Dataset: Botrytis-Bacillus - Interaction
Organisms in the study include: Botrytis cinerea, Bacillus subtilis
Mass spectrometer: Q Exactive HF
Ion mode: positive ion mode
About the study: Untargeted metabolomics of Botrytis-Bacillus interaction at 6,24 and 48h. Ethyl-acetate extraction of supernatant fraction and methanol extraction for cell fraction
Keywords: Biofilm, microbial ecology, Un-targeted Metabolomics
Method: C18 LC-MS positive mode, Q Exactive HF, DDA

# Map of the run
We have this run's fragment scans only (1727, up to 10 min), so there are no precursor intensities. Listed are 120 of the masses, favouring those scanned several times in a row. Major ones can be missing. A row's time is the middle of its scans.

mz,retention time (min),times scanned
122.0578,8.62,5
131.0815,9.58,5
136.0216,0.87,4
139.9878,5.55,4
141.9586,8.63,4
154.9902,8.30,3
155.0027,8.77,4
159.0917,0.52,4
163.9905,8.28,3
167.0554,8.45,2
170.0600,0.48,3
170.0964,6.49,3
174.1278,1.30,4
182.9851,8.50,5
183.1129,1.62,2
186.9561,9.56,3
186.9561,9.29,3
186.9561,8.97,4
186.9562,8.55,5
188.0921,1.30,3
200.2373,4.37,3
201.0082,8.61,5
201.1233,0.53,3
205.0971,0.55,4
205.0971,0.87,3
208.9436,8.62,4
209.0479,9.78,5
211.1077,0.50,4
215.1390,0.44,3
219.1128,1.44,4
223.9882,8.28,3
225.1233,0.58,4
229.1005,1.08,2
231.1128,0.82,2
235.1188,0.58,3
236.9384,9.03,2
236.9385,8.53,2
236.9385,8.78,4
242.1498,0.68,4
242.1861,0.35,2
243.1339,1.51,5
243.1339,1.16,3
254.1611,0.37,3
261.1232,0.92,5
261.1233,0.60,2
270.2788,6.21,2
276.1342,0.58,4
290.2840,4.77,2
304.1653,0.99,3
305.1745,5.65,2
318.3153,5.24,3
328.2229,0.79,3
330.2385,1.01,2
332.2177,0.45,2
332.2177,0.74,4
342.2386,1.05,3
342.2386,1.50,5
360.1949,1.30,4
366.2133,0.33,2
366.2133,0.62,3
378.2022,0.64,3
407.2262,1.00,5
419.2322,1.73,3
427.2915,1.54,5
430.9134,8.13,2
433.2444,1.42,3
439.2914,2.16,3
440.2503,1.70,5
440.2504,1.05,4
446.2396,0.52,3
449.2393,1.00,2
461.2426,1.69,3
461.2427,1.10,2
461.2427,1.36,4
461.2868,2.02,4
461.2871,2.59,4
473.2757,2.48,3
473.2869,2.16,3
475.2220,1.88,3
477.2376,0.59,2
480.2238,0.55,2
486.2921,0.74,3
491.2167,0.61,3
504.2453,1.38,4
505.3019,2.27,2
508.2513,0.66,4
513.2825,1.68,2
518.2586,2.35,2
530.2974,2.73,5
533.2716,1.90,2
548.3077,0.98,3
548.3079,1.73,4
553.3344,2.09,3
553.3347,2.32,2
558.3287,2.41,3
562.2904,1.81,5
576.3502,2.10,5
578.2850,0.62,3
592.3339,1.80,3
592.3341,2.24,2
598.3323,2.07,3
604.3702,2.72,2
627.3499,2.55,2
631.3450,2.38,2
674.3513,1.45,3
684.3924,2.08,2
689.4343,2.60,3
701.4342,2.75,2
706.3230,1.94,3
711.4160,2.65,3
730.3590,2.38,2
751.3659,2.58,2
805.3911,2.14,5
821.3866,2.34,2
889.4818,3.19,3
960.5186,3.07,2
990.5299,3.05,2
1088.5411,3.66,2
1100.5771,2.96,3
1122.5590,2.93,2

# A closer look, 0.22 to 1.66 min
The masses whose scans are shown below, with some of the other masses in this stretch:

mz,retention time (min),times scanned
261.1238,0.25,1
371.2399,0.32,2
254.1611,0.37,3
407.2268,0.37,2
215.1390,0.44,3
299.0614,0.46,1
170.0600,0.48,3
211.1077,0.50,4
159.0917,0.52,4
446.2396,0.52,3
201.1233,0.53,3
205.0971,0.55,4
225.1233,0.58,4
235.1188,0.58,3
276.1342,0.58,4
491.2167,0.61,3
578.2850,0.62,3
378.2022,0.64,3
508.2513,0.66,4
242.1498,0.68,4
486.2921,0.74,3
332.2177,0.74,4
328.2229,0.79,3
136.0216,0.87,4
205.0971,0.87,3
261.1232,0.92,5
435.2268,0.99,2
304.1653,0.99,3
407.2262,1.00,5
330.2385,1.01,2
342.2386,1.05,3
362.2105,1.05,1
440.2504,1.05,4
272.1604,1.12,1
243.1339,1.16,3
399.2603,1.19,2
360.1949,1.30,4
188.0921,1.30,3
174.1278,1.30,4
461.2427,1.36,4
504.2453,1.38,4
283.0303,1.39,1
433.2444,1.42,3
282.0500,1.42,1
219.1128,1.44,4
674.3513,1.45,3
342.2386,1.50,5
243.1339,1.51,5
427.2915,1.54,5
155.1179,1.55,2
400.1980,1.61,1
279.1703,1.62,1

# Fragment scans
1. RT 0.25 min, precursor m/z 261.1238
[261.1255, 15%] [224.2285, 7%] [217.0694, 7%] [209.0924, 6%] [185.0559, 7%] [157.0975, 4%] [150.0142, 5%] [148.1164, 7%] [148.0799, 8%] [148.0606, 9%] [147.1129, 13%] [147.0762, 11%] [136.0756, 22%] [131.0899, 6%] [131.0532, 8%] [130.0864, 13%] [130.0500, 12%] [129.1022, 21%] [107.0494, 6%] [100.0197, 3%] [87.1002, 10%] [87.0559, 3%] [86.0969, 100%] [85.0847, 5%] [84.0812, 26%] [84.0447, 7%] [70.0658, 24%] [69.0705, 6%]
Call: Likely cyclo(tyrosyl-prolyl), O=C1NC(Cc2ccc(O)cc2)C(=O)N2CCCC12 or a close isomer (C14H16N2O3, [M+H]+). A better scan would help confirm this.
Candidates for C14H16N2O3 [M+H]+, with the chance of each:
- cyclo(tyrosyl-prolyl), O=C1NC(Cc2ccc(O)cc2)C(=O)N2CCCC12 (45%)
- not listed (55%)

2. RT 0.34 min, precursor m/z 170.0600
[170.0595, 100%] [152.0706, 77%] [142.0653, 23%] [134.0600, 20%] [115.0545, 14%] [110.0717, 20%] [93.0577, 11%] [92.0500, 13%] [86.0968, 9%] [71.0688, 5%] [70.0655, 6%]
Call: Fragments: 142.0653 C10H8N+, 115.0545 C9H7+. Composition C11H8NO+; not identified further.

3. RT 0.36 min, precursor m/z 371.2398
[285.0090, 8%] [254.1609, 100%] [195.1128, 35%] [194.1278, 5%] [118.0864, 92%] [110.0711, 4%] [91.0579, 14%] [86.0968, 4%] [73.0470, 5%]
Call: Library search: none. No formula scored well. By mass alone: 118.0864 C5H12NO2+.

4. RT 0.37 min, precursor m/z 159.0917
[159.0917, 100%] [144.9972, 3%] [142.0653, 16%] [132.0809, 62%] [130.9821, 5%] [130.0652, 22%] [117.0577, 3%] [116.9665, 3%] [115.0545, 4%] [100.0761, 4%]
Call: Peaks explained: 142.0653 C10H8N+, 132.0809 C9H10N+, 130.0652 C9H8N+, 115.0545 C9H7+. C10H11N2+; most likely C10H10N2 as [M+H]+. No structure assigned.
Candidates for C10H10N2 [M+H]+, with the chance of each:
- 1,2,3,4-tetrahydropyrrolo[2,3-b]indole, c1ccc2c3c([nH]c2c1)NCC3 (15%)
- not listed (85%)

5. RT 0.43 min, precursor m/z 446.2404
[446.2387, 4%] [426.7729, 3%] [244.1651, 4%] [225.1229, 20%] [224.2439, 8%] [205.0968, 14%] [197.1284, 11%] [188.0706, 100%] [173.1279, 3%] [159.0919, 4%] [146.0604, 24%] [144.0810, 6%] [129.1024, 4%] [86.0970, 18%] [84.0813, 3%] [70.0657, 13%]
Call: C22H32N5O5+; most likely C22H31N5O5 as [M+H]+. No structure assigned.
Candidates for C22H31N5O5 [M+H]+, with the chance of each:
- CC(C)CC(NC(=O)C(N)CCC(N)=O)C(=O)NC(Cc1c[nH]c2ccccc12)C(=O)O (25%)
- CCC(C)C(NC(=O)C(N)CCC(N)=O)C(=O)NC(Cc1c[nH]c2ccccc12)C(=O)O (6%)
- CC(C)CC(N)C(=O)NC(CCC(N)=O)C(=O)NC(Cc1c[nH]c2ccccc12)C(=O)O (5%)
- not listed (64%)

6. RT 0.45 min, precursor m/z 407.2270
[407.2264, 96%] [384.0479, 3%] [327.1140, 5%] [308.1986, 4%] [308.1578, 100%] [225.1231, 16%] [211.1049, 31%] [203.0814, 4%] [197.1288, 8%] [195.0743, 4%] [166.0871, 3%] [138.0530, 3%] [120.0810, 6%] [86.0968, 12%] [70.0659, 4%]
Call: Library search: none. No formula scored well. By mass alone: 120.0810 C8H10N+, 86.0968 C5H12N+.

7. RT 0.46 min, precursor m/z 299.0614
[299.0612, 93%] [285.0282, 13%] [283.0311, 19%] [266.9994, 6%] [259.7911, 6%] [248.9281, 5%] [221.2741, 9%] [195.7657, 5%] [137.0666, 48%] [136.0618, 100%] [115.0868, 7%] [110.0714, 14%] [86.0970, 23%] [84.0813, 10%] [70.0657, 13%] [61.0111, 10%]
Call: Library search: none. No formula scored well. By mass alone: 136.0618 C5H6N5+, 110.0714 C5H8N3+, 86.0970 C5H12N+, 84.0813 C5H10N+, 70.0657 C4H8N+. Possible markers: 136.0618 (protonated adenine), 86.0970 (leucine or isoleucine immonium).

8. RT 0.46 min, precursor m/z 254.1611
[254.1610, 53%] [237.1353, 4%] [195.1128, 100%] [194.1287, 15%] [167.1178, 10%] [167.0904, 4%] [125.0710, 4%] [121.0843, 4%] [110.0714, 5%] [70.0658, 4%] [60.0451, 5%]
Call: Fragments: 195.1128 C10H15N2O2+, 194.1287 C10H16N3O+. Tentatively Verpacamide A, NC(N)=NCCCC1NC(=O)C2CCCN2C1=O or a related isomer (C11H19N5O2, [M+H]+).

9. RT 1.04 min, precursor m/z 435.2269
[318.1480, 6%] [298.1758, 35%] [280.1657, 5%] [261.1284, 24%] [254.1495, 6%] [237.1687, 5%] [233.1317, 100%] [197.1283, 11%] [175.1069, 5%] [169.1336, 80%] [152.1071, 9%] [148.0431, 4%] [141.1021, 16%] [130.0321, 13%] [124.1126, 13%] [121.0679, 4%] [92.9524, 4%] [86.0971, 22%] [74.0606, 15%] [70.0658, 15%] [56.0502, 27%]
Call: Peaks explained: 298.1758 C14H24N3O4+, 233.1317 C10H21N2O2S+, 169.1336 C9H17N2O+. C18H35N4O6S+; most likely C18H34N4O6S as [M+H]+. No structure assigned.

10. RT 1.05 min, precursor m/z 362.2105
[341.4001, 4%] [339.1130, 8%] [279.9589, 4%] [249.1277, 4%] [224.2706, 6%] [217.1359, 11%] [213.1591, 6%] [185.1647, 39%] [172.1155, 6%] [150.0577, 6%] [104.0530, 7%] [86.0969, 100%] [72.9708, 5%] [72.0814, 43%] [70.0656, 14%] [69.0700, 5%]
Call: Fragments: 185.1647 C10H21N2O+, 86.0969 C5H12N+, 72.0814 C4H10N+, 70.0656 C4H8N+. C16H32N3O4S+; most likely C16H31N3O4S as [M+H]+. No structure assigned.
Candidates for C16H31N3O4S [M+H]+, with the chance of each:
- Ile-Val-Met, CCC(C)C(N)C(=O)NC(C(=O)NC(CCSC)C(=O)O)C(C)C (19%)
- Leu-Val-Met, CSCCC(NC(=O)C(NC(=O)C(N)CC(C)C)C(C)C)C(=O)O (5%)
- Val-Ile-Met, CCC(C)C(NC(=O)C(N)C(C)C)C(=O)NC(CCSC)C(=O)O (4%)
- not listed (72%)

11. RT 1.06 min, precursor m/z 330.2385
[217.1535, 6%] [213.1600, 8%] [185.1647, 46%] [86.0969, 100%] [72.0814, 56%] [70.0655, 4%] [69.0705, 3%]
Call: Fragments: 213.1600 C11H21N2O2+, 185.1647 C10H21N2O+, 86.0969 C5H12N+, 72.0814 C4H10N+. Tentatively Val-Val-Ile, CCC(C)C(NC(=O)C(NC(=O)C(N)C(C)C)C(C)C)C(=O)O or a related isomer (C16H31N3O4, [M+H]+).
Candidates for C16H31N3O4 [M+H]+, with the chance of each:
- Val-Val-Ile, CCC(C)C(NC(=O)C(NC(=O)C(N)C(C)C)C(C)C)C(=O)O (21%)
- Val-Ile-Val, CCC(C)C(NC(=O)C(N)C(C)C)C(=O)NC(C(=O)O)C(C)C (13%)
- not listed (66%)

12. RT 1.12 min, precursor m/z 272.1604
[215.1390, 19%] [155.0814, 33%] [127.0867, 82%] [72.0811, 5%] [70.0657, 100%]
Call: Fragment formulas: 215.1390 C10H19N2O3+, 155.0814 C7H11N2O2+, 127.0867 C6H11N2O+, 72.0811 C4H10N+, 70.0657 C4H8N+. Tentatively Gly-Pro-Val, CC(C)C(NC(=O)C1CCCN1C(=O)CN)C(=O)O or a related isomer (C12H21N3O4, [M+H]+).

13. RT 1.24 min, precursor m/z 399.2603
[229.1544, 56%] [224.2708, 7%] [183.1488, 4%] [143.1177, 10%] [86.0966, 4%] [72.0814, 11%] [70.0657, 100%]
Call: Assigned product ions: 229.1544 C11H21N2O3+, 183.1488 C10H19N2O+, 143.1177 C7H15N2O+, 72.0814 C4H10N+, 70.0657 C4H8N+. Tentatively CCC(C)C(NC(=O)C1CCCN1C(=O)C(NC(=O)C(C)N)C(C)C)C(=O)O or a related isomer (C19H34N4O5, [M+H]+).
Candidates for C19H34N4O5 [M+H]+, with the chance of each:
- CCC(C)C(NC(=O)C1CCCN1C(=O)C(NC(=O)C(C)N)C(C)C)C(=O)O (27%)
- CC(C)CC(NC(=O)C1CCCN1C(=O)C(NC(=O)C(C)N)C(C)C)C(=O)O (in silico) (3%)
- not listed (70%)

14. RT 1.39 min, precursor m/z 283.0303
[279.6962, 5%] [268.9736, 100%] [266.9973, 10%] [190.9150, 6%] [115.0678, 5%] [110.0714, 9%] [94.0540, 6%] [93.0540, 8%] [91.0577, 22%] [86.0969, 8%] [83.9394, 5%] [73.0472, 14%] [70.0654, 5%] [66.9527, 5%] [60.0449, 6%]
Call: Reads as inorganic or metal-containing ion.

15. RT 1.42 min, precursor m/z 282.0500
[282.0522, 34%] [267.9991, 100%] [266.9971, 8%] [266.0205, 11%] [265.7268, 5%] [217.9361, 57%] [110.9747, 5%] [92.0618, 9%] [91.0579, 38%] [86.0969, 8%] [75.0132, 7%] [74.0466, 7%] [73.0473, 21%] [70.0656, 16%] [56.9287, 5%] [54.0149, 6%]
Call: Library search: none. No formula scored well. By mass alone: 70.0656 C4H8N+. Possible markers: 70.0656 (proline immonium).

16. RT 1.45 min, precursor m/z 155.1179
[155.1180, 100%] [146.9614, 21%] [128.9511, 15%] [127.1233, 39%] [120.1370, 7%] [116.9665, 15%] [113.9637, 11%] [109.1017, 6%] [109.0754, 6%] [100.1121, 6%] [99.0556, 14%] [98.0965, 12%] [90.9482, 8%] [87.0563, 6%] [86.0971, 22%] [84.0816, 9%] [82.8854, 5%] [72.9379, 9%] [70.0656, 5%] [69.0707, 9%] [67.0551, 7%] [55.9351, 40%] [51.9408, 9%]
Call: Tentative composition C8H15N2O+.

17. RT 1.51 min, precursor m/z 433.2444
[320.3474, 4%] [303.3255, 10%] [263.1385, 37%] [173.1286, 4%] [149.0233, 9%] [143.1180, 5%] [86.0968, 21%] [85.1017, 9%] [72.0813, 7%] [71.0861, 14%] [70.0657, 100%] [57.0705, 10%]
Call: Fragment formulas: 149.0233 C8H5O3+, 86.0968 C5H12N+, 85.1017 C6H13+, 71.0861 C5H11+, 70.0657 C4H8N+, 57.0705 C4H9+. Tentatively CC(N)C(=O)NC(C(=O)N1CCCC1C(=O)NC(Cc1ccccc1)C(=O)O)C(C)C or a related isomer (C22H32N4O5, [M+H]+).
Candidates for C22H32N4O5 [M+H]+, with the chance of each:
- CC(N)C(=O)NC(C(=O)N1CCCC1C(=O)NC(Cc1ccccc1)C(=O)O)C(C)C (25%)
- CCC(C)C(NC(=O)CN)C(=O)N1CCCC1C(=O)NC(Cc1ccccc1)C(=O)O (in silico) (4%)
- not listed (71%)

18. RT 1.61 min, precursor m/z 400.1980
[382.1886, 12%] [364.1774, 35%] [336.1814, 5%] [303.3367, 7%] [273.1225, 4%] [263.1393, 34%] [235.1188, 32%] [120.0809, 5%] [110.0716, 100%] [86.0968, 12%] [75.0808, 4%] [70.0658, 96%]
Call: Fragments: 364.1774 C20H22N5O2+, 263.1393 C14H19N2O3+, 235.1188 C11H15N4O2+, 110.0716 C5H8N3+, 86.0968 C5H12N+, 70.0658 C4H8N+. Likely NC(Cc1cnc[nH]1)C(=O)N1CCCC1C(=O)NC(Cc1ccccc1)C(=O)O or a close isomer (C20H25N5O4, [M+H]+).

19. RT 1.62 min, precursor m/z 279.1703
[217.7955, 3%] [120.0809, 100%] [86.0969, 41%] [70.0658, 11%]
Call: Fragment formulas: 120.0809 C8H10N+, 86.0969 C5H12N+, 70.0658 C4H8N+. Tentatively H-Phe-Leu-OH, CC(C)CC(NC(=O)C(N)Cc1ccccc1)C(=O)O or a related isomer (C15H22N2O3, [M+H]+). Class: Carboxylic acids and derivatives.

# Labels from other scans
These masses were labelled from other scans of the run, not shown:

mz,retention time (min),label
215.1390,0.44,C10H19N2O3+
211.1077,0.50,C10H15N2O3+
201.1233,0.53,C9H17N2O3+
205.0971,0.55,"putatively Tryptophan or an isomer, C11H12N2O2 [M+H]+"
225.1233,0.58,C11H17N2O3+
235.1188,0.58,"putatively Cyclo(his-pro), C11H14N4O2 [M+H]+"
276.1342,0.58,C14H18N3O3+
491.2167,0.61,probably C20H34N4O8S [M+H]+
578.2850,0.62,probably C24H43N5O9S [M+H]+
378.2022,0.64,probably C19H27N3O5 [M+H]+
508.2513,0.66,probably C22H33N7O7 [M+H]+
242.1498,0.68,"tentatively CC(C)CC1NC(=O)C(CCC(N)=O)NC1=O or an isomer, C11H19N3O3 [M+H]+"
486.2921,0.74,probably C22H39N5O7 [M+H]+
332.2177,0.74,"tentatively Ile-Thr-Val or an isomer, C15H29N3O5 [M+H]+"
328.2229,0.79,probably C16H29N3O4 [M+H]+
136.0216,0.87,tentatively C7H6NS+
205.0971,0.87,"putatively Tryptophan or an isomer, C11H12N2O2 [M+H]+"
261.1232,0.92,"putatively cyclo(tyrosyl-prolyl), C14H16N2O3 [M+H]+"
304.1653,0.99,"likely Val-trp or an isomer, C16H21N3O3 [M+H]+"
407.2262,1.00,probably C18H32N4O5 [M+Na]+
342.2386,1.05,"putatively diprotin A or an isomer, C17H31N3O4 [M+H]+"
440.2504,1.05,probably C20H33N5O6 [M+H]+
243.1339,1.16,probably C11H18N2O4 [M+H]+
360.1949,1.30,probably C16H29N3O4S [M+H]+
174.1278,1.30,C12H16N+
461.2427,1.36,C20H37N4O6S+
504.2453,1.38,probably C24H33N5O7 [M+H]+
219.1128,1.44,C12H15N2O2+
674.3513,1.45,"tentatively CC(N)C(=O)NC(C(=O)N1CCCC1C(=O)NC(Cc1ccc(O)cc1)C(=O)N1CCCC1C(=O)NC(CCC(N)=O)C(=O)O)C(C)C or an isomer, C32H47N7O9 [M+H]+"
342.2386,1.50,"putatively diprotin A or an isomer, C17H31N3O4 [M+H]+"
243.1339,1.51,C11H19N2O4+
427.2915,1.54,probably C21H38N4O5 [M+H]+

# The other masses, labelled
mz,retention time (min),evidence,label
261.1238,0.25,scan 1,"likely cyclo(tyrosyl-prolyl) or an isomer, C14H16N2O3 [M+H]+"
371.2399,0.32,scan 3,unlabelled
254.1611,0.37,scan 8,"tentatively Verpacamide A or an isomer, C11H19N5O2 [M+H]+"
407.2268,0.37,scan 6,unlabelled
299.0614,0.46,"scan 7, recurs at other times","unlabelled (perhaps background, or a peak's tail)"
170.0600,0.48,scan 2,probably C11H8NO+
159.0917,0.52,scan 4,probably C10H10N2 [M+H]+
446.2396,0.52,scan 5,probably C22H31N5O5 [M+H]+
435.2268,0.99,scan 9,probably C18H34N4O6S [M+H]+
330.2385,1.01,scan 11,"tentatively Val-Val-Ile or an isomer, C16H31N3O4 [M+H]+"
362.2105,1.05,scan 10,probably C16H31N3O4S [M+H]+
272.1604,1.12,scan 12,"tentatively Gly-Pro-Val or an isomer, C12H21N3O4 [M+H]+"
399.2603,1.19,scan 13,"tentatively CCC(C)C(NC(=O)C1CCCN1C(=O)C(NC(=O)C(C)N)C(C)C)C(=O)O or an isomer, C19H34N4O5 [M+H]+"
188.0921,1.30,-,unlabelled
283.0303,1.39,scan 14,probably an inorganic or metal-containing ion
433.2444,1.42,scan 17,"tentatively CC(N)C(=O)NC(C(=O)N1CCCC1C(=O)NC(Cc1ccccc1)C(=O)O)C(C)C or an isomer, C22H32N4O5 [M+H]+"
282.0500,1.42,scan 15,unlabelled
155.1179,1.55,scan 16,tentatively C8H15N2O+
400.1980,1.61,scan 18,"likely NC(Cc1cnc[nH]1)C(=O)N1CCCC1C(=O)NC(Cc1ccccc1)C(=O)O or an isomer, C20H25N5O4 [M+H]+"
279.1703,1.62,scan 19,"tentatively H-Phe-Leu-OH or an isomer, C15H22N2O3 [M+H]+"